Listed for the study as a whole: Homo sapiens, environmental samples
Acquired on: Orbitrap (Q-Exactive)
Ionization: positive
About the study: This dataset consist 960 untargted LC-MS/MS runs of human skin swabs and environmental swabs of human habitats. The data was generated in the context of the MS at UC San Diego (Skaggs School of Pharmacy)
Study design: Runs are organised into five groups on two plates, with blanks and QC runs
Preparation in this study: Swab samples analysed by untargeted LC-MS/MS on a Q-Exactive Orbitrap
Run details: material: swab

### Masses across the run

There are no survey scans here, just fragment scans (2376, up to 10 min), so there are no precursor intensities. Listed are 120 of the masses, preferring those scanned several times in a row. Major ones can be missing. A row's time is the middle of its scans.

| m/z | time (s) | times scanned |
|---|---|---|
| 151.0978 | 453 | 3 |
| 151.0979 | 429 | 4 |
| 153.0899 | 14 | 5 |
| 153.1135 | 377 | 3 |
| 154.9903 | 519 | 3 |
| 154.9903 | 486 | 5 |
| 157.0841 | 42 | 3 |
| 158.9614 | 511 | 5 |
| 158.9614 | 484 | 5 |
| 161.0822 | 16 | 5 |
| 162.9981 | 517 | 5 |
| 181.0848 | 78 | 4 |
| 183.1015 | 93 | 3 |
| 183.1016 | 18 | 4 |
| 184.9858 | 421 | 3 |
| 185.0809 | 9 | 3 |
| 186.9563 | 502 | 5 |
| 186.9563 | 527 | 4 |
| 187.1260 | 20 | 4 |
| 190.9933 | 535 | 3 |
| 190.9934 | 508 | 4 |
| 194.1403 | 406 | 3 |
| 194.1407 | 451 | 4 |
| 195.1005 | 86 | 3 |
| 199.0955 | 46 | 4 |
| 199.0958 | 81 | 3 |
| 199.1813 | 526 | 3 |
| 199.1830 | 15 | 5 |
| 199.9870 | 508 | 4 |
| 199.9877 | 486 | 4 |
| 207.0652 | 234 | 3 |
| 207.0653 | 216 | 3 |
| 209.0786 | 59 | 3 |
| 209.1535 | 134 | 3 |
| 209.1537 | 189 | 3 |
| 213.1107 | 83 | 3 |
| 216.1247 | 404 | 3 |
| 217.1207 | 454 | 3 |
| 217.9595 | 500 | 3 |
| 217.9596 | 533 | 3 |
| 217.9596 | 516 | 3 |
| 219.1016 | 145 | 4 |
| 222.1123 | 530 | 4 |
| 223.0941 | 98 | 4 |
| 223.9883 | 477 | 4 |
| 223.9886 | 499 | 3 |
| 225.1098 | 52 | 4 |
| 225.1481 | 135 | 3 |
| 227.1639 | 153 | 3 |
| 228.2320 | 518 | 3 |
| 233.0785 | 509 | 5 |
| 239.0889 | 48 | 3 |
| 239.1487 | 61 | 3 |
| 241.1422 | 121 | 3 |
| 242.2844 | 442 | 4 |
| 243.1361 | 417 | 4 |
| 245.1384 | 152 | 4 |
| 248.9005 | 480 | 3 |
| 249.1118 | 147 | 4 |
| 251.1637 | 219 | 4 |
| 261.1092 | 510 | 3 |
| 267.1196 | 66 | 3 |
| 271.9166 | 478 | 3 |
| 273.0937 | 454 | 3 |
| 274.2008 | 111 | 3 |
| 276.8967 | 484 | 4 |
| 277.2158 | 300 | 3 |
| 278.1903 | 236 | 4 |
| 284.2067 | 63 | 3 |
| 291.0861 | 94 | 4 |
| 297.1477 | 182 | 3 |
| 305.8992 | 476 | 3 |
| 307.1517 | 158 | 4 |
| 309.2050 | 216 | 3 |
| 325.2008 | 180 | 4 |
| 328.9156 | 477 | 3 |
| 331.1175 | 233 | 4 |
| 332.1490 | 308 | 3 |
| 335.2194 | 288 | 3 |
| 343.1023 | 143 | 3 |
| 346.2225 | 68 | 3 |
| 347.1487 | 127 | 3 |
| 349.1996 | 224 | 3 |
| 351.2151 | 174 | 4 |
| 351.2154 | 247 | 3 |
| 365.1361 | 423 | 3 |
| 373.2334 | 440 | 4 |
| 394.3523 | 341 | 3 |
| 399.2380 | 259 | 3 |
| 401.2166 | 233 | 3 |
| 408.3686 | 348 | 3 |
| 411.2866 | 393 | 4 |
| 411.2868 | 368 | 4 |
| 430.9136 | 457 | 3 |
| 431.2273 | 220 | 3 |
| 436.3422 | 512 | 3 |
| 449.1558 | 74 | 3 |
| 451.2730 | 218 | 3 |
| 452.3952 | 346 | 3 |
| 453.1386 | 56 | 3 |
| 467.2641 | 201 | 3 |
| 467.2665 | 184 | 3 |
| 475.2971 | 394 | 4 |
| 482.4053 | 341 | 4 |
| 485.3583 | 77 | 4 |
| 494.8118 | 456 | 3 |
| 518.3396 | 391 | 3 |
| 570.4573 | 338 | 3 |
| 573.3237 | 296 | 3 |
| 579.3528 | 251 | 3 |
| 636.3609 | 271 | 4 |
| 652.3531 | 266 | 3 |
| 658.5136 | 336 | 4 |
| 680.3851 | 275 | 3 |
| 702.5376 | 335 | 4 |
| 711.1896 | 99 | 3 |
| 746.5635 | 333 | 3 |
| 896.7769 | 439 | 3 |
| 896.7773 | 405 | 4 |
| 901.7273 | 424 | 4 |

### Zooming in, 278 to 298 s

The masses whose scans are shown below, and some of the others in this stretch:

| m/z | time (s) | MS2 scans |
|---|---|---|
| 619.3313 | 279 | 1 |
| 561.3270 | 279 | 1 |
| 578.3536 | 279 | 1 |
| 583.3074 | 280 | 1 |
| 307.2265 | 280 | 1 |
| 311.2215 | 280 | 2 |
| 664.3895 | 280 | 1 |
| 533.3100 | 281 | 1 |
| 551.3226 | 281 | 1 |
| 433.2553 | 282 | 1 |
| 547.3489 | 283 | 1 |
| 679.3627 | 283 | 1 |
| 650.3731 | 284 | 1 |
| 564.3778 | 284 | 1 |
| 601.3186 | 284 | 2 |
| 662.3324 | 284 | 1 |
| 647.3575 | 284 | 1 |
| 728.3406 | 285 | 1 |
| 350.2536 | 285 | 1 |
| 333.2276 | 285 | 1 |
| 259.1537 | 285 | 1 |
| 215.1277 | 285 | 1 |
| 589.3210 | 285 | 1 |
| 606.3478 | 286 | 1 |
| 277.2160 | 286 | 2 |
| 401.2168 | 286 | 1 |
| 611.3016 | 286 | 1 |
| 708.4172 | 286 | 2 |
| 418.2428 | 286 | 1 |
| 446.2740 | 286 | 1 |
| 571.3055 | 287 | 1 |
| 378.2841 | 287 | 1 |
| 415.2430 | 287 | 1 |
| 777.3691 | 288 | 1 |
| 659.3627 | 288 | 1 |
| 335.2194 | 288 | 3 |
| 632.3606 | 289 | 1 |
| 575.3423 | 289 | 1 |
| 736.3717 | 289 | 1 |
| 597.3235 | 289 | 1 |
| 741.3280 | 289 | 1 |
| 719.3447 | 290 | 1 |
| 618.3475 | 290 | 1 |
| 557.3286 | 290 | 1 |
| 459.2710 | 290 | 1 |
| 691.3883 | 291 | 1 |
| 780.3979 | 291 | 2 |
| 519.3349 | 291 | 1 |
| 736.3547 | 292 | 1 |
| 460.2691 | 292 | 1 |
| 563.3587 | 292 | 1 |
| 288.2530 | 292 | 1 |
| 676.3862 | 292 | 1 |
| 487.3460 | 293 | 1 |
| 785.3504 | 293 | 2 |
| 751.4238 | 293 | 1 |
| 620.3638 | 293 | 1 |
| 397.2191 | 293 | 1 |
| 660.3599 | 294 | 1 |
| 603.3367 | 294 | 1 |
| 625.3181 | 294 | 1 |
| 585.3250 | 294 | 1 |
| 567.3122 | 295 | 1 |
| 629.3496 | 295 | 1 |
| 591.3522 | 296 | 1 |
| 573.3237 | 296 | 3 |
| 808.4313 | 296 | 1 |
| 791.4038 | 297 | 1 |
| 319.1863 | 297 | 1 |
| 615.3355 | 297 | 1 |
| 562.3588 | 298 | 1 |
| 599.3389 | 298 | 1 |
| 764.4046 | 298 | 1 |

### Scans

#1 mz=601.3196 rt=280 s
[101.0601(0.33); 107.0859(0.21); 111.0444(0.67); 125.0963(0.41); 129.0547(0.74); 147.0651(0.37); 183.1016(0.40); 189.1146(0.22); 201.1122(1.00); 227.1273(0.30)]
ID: Ion formula probably C30H49O12+. A better scan would help confirm this.
Fragment ions: 101.0601 = C5H9O2+; 107.0859 = C8H11+; 111.0444 = C6H7O2+; 129.0547 = C6H9O3+; 147.0651 = C6H11O4+; 183.1016 = C10H15O3+; 201.1122 = C10H17O4+; 227.1273 = C12H19O4+

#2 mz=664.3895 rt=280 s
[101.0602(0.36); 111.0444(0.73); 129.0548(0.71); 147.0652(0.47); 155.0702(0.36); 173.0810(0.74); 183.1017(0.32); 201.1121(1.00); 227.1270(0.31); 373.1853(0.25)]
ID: Ion C32H58NO13+, likely [M+NH4]+ of C32H54O13; structure open.
Fragment ions: 101.0602 = C5H9O2+; 111.0444 = C6H7O2+; 129.0548 = C6H9O3+; 147.0652 = C6H11O4+; 155.0702 = C8H11O3+; 173.0810 = C8H13O4+; 183.1017 = C10H15O3+; 201.1121 = C10H17O4+; 227.1270 = C12H19O4+; 373.1853 = C18H29O8+

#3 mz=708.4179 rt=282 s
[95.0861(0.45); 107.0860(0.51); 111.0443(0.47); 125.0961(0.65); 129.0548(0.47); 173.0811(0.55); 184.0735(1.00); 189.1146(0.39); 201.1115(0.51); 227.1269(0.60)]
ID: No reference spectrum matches. No formula scored well. Low-mass fragments fit 129.0548 C6H9O3+, 111.0443 C6H7O2+, 107.0860 C8H11+, 95.0861 C7H11+.

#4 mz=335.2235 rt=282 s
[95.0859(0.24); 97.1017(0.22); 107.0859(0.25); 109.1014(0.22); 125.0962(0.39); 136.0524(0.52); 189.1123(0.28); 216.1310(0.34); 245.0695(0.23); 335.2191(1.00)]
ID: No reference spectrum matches. No formula scored well. Low-mass fragments fit 109.1014 C8H13+, 107.0859 C8H11+, 97.1017 C7H13+, 95.0859 C7H11+.

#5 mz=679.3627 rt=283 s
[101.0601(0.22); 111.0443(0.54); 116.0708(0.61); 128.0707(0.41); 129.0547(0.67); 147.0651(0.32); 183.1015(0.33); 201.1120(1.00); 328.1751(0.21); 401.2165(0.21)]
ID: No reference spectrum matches. Ranked ion formulas (unconfirmed): C31H55N2O14+ 0.16. Low-mass fragments fit 116.0708 C5H10NO2+, 111.0443 C6H7O2+, 101.0601 C5H9O2+.

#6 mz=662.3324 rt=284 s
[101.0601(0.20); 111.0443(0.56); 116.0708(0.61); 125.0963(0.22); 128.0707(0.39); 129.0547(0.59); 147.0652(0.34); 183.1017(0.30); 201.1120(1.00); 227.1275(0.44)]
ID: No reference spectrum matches. Ranked ion formulas (unconfirmed): C38H48NO9+ 0.43. Low-mass fragments fit 116.0708 C5H10NO2+, 111.0443 C6H7O2+, 101.0601 C5H9O2+.

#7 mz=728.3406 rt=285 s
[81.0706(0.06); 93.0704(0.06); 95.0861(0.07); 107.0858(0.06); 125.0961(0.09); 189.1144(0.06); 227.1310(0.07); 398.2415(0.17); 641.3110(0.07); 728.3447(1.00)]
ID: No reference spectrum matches. Ranked ion formulas (unconfirmed): C35H55NO13P+ 0.10. Low-mass fragments fit 107.0858 C8H11+, 95.0861 C7H11+, 93.0704 C7H9+, 81.0706 C6H9+.

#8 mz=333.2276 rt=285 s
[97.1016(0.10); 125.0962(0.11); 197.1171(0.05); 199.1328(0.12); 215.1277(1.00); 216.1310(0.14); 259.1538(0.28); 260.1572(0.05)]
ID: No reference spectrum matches. Ranked ion formulas (unconfirmed): C17H33O6+ 0.85. The first would be C17H32O6 as [M+H]+. Under C17H33O6+: assigned product ions: 259.1538 C13H23O5+, 215.1277 C11H19O4+, 199.1328 C11H19O3+, 97.1016 C7H13+.

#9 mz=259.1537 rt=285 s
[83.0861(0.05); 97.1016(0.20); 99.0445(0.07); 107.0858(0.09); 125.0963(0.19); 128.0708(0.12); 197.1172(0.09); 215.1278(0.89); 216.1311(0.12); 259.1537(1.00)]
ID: Tentatively 1,4,7-trioxacyclohexadecane-8,16-dione, O=C1CCCCCCCC(=O)OCCOCCO1 (C13H22O5, [M+H]+).
Fragment ions: 83.0861 = C6H11+; 97.1016 = C7H13+; 99.0445 = C5H7O2+; 107.0858 = C8H11+; 197.1172 = C11H17O3+; 215.1278 = C11H19O4+; 259.1537 = precursor
Structure candidates, most likely first: 0.53 1,4,7-trioxacyclohexadecane-8,16-dione, O=C1CCCCCCCC(=O)OCCOCCO1 as [M+H]+; 0.05 9-[2-(2-hydroxyethoxy)ethoxy]-9-oxononanoic acid, O=C(O)CCCCCCCC(=O)OCCOCCO as [M+H-H2O]+; 0.04 bis(2-hydroxyethyl) nonanedioate, O=C(CCCCCCCC(=O)OCCO)OCCO as [M+H-H2O]+; 0.38 something else

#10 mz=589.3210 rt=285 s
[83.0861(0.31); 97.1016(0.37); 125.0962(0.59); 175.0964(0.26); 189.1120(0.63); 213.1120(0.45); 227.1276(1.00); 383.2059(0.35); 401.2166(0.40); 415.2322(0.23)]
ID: Ion formula probably C29H49O12+.
Fragment ions: 83.0861 = C6H11+; 97.1016 = C7H13+; 175.0964 = C8H15O4+; 189.1120 = C9H17O4+; 213.1120 = C11H17O4+; 227.1276 = C12H19O4+; 383.2059 = C20H31O7+; 401.2166 = C20H33O8+; 415.2322 = C21H35O8+

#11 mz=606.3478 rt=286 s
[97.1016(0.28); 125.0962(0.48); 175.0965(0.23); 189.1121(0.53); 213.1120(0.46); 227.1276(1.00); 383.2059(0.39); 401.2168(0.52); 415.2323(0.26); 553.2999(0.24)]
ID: Ion formula probably C29H52NO12+.
Fragment ions: 97.1016 = C7H13+; 175.0965 = C8H15O4+; 189.1121 = C9H17O4+; 213.1120 = C11H17O4+; 227.1276 = C12H19O4+; 383.2059 = C20H31O7+; 401.2168 = C20H33O8+; 415.2323 = C21H35O8+; 553.2999 = C29H45O10+

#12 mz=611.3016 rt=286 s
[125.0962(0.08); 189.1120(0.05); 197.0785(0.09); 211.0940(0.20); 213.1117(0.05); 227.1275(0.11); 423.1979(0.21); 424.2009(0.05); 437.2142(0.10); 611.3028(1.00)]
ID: Ion formula probably C29H48NaO12+.
Fragment ions: 189.1120 = C9H17O4+; 197.0785 = C8H14NaO4+; 211.0940 = C9H16NaO4+; 213.1117 = C11H17O4+; 227.1275 = C12H19O4+; 423.1979 = C20H32NaO8+; 437.2142 = C21H34NaO8+; 611.3028 = precursor

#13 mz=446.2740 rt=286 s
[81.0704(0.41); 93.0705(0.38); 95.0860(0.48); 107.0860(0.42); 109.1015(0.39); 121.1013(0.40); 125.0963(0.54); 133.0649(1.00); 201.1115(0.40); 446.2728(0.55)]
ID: Ion formula probably C22H40NO8+. A better scan would help confirm this.
Fragment ions: 81.0704 = C6H9+; 93.0705 = C7H9+; 95.0860 = C7H11+; 107.0860 = C8H11+; 109.1015 = C8H13+; 121.1013 = C9H13+; 133.0649 = C9H9O+; 201.1115 = C10H17O4+; 446.2728 = precursor

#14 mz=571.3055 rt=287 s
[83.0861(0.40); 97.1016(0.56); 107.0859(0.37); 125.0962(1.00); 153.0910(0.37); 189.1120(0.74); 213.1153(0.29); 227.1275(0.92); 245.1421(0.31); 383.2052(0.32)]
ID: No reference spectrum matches. Ranked ion formulas (unconfirmed): C28H47N2O8S+ 0.11. Low-mass fragments fit 107.0859 C8H11+, 97.1016 C7H13+, 83.0861 C6H11+.

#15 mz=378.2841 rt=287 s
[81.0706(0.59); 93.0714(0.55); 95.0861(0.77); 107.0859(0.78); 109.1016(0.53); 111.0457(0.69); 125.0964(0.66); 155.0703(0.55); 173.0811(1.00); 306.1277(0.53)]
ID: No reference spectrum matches. Ranked ion formulas (unconfirmed): C19H40NO6+ 0.41. Low-mass fragments fit 109.1016 C8H13+, 107.0859 C8H11+, 95.0861 C7H11+, 81.0706 C6H9+.

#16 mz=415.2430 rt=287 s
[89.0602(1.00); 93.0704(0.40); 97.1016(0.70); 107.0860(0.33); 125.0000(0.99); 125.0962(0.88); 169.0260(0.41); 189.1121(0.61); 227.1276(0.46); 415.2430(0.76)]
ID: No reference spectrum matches. No formula scored well. Low-mass fragments fit 107.0860 C8H11+, 97.1016 C7H13+, 93.0704 C7H9+, 89.0602 C4H9O2+. Possible markers: 89.0602 (polyethylene glycol unit).

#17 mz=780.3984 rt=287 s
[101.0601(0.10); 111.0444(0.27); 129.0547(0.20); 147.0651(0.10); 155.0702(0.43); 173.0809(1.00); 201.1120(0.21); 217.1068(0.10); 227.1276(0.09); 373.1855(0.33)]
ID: Ion C36H62NO17+, likely [M+NH4]+ of C36H58O17; structure open.
Fragment ions: 101.0601 = C5H9O2+; 111.0444 = C6H7O2+; 129.0547 = C6H9O3+; 147.0651 = C6H11O4+; 155.0702 = C8H11O3+; 173.0809 = C8H13O4+; 201.1120 = C10H17O4+; 217.1068 = C10H17O5+; 227.1276 = C12H19O4+; 373.1855 = C18H29O8+

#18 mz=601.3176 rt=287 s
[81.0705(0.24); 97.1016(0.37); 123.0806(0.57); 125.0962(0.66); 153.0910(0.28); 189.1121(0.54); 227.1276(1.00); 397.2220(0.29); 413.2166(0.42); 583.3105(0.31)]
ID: Ion C30H49O12+, likely [M+H]+ of C30H48O12; structure open. A better scan would help confirm this.
Fragment ions: 81.0705 = C6H9+; 97.1016 = C7H13+; 153.0910 = C9H13O2+; 189.1121 = C9H17O4+; 227.1276 = C12H19O4+; 397.2220 = C21H33O7+; 413.2166 = C21H33O8+; 583.3105 = C30H47O11+

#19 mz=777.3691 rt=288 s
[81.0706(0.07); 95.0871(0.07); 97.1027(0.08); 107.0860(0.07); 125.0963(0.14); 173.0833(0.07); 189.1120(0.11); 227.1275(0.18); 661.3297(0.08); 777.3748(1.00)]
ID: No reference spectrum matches. No formula scored well. Low-mass fragments fit 107.0860 C8H11+, 81.0706 C6H9+.

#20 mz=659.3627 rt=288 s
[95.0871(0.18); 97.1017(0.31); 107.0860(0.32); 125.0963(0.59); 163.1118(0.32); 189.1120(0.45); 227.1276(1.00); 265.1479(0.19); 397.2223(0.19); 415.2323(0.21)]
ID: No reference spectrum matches. Ranked ion formulas (unconfirmed): C33H55O13+ 0.54. The first would be C33H54O13 as [M+H]+. Under C33H55O13+: peaks explained: 415.2323 C21H35O8+, 397.2223 C21H33O7+, 227.1276 C12H19O4+, 189.1120 C9H17O4+, 163.1118 C11H15O+, 107.0860 C8H11+, 97.1017 C7H13+.

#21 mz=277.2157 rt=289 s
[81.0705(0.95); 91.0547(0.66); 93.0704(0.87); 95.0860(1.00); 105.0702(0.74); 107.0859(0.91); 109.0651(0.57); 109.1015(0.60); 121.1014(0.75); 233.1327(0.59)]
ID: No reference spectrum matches. Ranked ion formulas (unconfirmed): C18H29O2+ 0.85. Under C18H29O2+: fragments: 121.1014 C9H13+, 109.1015 C8H13+, 109.0651 C7H9O+, 107.0859 C8H11+, 105.0702 C8H9+, 95.0860 C7H11+, 93.0704 C7H9+, 91.0547 C7H7+, 81.0705 C6H9+.

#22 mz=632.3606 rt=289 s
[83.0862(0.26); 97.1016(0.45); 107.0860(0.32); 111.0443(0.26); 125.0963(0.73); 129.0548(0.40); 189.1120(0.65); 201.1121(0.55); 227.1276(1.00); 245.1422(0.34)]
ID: Ion formula probably C29H55NNaO12+. Another ion of the same compound would help confirm this.
Fragment ions: 83.0862 = C6H11+; 97.1016 = C7H13+; 107.0860 = C8H11+; 111.0443 = C6H7O2+; 129.0548 = C6H9O3+; 189.1120 = C9H17O4+; 201.1121 = C10H17O4+; 227.1276 = C12H19O4+; 245.1422 = C15H19NO2+•

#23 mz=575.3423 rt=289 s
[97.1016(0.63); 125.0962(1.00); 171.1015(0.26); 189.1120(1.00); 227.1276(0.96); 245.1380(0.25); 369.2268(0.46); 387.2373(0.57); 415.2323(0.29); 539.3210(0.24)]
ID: Ion formula probably C29H51O11+.
Fragment ions: 97.1016 = C7H13+; 171.1015 = C9H15O3+; 189.1120 = C9H17O4+; 227.1276 = C12H19O4+; 245.1380 = C12H21O5+; 369.2268 = C20H33O6+; 387.2373 = C20H35O7+; 415.2323 = C21H35O8+; 539.3210 = C29H47O9+

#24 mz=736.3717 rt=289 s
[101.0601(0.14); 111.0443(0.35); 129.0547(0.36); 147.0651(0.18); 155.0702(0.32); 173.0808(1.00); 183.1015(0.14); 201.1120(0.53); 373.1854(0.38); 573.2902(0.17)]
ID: Ion C34H58NO16+, likely [M+NH4]+ of C34H54O16; structure open. Class: Carboxylic acids and derivatives.
Fragment ions: 101.0601 = C5H9O2+; 111.0443 = C6H7O2+; 129.0547 = C6H9O3+; 147.0651 = C6H11O4+; 155.0702 = C8H11O3+; 173.0808 = C8H13O4+; 183.1015 = C10H15O3+; 201.1120 = C10H17O4+; 373.1854 = C18H29O8+; 573.2902 = C28H45O12+

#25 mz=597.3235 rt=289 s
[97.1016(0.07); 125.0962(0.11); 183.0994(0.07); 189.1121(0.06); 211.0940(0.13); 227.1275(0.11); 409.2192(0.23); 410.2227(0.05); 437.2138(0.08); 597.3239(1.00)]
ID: Ion formula probably C29H50NaO11+.
Fragment ions: 97.1016 = C7H13+; 183.0994 = C8H16NaO3+; 189.1121 = C9H17O4+; 211.0940 = C9H16NaO4+; 227.1275 = C12H19O4+; 409.2192 = C20H34NaO7+; 437.2138 = C21H34NaO8+; 597.3239 = precursor

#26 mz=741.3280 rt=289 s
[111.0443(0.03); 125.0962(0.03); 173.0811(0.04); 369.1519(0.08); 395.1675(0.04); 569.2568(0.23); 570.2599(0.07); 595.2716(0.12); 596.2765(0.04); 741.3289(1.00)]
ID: Elutes with scan 24, and the two masses fit one molecule, C34H54O16, as [M+NH4]+ there and [M+Na]+ here. The ion is then C34H54NaO16+.
Fragment ions: 111.0443 = C6H7O2+; 173.0811 = C8H13O4+; 369.1519 = C16H26NaO8+; 395.1675 = C18H28NaO8+; 595.2716 = C28H44NaO12+; 741.3289 = precursor

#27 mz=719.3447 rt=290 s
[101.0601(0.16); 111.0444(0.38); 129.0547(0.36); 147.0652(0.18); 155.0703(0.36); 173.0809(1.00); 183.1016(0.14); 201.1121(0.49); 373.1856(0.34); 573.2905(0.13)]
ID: Appears at about the same time as scan 24, and together they fit one molecule, C34H54O16, as [M+NH4]+ there and [M+H]+ here. The ion is then C34H55O16+.
Fragment ions: 101.0601 = C5H9O2+; 111.0444 = C6H7O2+; 129.0547 = C6H9O3+; 147.0652 = C6H11O4+; 155.0703 = C8H11O3+; 173.0809 = C8H13O4+; 183.1016 = C10H15O3+; 201.1121 = C10H17O4+; 373.1856 = C18H29O8+; 573.2905 = C28H45O12+

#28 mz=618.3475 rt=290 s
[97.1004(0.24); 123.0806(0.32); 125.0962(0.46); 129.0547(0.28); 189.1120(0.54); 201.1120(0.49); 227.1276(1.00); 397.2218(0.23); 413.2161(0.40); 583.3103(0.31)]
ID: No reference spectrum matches. Ranked ion formulas (unconfirmed): C30H52NO12+ 0.48. Precursor loses H2O + NH3 to 583.3103.

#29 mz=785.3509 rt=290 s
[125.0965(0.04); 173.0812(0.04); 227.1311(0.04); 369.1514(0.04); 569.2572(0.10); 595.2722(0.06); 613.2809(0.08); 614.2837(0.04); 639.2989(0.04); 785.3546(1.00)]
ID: Appears at about the same time as scan 17, and the two masses fit one molecule, C36H58O17, as [M+NH4]+ there and [M+Na]+ here. From this scan alone: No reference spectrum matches. No formula scored well.

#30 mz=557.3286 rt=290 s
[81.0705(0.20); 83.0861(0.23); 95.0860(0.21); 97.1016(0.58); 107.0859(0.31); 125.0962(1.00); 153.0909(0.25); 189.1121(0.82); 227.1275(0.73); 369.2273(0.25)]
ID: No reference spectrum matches. Ranked ion formulas (unconfirmed): C29H49O10+ 0.40. Low-mass fragments fit 107.0859 C8H11+, 97.1016 C7H13+, 95.0860 C7H11+, 83.0861 C6H11+, 81.0705 C6H9+.

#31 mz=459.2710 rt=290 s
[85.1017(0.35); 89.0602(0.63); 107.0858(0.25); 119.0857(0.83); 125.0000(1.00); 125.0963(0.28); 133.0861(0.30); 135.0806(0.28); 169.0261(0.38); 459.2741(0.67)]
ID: Ion C20H44O9P+, likely [M+H]+ of C20H43O9P; structure open. A better scan would help confirm this.
Fragment ions: 85.1017 = C6H13+; 89.0602 = C4H9O2+; 107.0858 = C8H11+; 119.0857 = C9H11+; 125.0000 = C2H6O4P+; 133.0861 = C6H13O3+; 169.0261 = C4H10O5P+; 459.2741 = precursor
Structure candidates for C20H43O9P [M+H]+, most likely first: 0.47 CCCCCCCCCCOCCOCCOCCOCCOCCOP(=O)(O)O; 0.53 something else

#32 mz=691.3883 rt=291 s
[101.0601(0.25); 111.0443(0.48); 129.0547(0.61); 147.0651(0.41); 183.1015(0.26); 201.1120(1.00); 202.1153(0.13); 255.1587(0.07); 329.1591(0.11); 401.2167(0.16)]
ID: Ion formula probably C34H59O14+. Another ion of the same compound would help confirm this.
Fragment ions: 101.0601 = C5H9O2+; 111.0443 = C6H7O2+; 129.0547 = C6H9O3+; 147.0651 = C6H11O4+; 183.1015 = C10H15O3+; 201.1120 = C10H17O4+; 255.1587 = C14H23O4+; 329.1591 = C16H25O7+; 401.2167 = C20H33O8+

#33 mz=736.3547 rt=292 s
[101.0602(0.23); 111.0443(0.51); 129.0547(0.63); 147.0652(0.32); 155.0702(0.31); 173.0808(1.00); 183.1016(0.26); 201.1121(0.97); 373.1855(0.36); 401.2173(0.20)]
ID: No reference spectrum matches. No formula scored well. Low-mass fragments fit 111.0443 C6H7O2+, 101.0602 C5H9O2+.

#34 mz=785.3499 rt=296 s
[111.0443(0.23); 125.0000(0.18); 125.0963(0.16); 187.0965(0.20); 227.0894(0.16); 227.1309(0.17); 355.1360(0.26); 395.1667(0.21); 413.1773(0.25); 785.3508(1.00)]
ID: Appears at about the same time as scan 17, and together they fit one molecule, C36H58O17, as [M+NH4]+ there and [M+Na]+ here. From this scan alone: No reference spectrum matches. No formula scored well. Low-mass fragments fit 111.0443 C6H7O2+.

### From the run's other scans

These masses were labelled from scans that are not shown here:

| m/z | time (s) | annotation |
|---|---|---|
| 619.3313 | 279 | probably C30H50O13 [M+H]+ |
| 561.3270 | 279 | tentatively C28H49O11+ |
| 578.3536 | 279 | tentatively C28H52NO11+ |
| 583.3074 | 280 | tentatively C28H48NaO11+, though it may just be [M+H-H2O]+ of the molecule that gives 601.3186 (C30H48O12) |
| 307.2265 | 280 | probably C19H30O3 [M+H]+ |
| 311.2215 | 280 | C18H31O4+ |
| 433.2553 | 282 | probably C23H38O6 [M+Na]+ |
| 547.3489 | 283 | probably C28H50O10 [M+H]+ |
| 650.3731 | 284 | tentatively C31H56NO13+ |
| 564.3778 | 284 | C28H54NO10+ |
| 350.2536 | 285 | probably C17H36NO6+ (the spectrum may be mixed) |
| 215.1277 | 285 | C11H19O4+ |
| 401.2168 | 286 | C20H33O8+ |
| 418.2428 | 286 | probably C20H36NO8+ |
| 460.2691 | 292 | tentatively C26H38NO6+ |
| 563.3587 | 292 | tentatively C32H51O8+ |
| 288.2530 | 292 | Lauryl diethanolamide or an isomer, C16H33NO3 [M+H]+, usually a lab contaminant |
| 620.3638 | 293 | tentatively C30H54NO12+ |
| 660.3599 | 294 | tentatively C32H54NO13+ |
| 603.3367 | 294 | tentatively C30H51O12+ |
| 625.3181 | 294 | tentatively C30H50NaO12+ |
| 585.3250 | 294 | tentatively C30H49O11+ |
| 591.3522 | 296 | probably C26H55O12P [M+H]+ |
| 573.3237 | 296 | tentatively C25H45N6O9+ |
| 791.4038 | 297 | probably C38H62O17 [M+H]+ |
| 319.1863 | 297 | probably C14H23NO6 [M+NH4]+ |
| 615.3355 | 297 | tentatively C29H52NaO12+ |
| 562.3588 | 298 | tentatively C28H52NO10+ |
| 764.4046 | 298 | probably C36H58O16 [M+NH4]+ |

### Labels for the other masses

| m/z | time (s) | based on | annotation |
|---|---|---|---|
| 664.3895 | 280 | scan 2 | probably C32H54O13 [M+NH4]+ |
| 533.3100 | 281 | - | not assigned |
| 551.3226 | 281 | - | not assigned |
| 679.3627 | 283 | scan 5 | not assigned |
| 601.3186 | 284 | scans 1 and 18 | probably C30H48O12 [M+H]+ |
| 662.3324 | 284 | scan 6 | not assigned |
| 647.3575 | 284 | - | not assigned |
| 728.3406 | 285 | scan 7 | not assigned |
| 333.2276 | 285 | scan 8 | not assigned |
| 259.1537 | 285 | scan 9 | tentatively 1,4,7-trioxacyclohexadecane-8,16-dione, C13H22O5 [M+H]+, usually a lab contaminant |
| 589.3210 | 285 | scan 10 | tentatively C29H49O12+ |
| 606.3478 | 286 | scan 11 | tentatively C29H52NO12+ |
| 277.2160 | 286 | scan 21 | not assigned |
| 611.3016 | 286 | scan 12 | tentatively C29H48NaO12+ |
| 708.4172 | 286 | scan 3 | not assigned |
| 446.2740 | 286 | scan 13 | tentatively C22H40NO8+ |
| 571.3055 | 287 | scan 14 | not assigned |
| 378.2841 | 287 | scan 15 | not assigned |
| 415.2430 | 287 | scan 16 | not assigned |
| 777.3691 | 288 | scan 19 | not assigned |
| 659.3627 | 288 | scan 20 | not assigned |
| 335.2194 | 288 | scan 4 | not assigned |
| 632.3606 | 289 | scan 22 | tentatively C29H55NNaO12+ |
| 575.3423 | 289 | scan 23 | tentatively C29H51O11+ |
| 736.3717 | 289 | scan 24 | probably C34H54O16 [M+NH4]+ |
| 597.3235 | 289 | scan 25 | tentatively C29H50NaO11+ |
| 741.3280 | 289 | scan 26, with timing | probably [M+Na]+ of the molecule that gives 736.3717 (C34H54O16) |
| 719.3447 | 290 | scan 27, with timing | probably [M+H]+ of the molecule that gives 736.3717 (C34H54O16) |
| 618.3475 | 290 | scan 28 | not assigned |
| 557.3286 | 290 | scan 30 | not assigned |
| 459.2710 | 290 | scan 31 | probably C20H43O9P [M+H]+ |
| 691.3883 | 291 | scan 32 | tentatively C34H59O14+ |
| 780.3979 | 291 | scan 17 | probably C36H58O17 [M+NH4]+ |
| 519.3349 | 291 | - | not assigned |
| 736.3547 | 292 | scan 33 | not assigned |
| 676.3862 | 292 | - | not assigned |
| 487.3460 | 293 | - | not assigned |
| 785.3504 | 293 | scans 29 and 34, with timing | probably [M+Na]+ of the molecule that gives 780.3979 (C36H58O17) |
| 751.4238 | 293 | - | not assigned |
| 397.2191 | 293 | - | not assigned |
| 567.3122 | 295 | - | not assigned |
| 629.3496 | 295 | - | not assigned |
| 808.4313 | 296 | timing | probably [M+NH4]+ of the molecule that gives 791.4038 (C38H62O17) |
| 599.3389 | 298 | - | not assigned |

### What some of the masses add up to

- At 289 s, 3 masses probably come from one molecule, C34H54O16: 736.3717 [M+NH4]+, 719.3447 [M+H]+ and 741.3280 [M+Na]+.
- At 291 s, 2 masses probably come from one molecule, C36H58O17: 780.3979 [M+NH4]+ and 785.3504 [M+Na]+.
- At 297 s, 2 masses probably come from one molecule, C38H62O17: 791.4038 [M+H]+ and 808.4313 [M+NH4]+.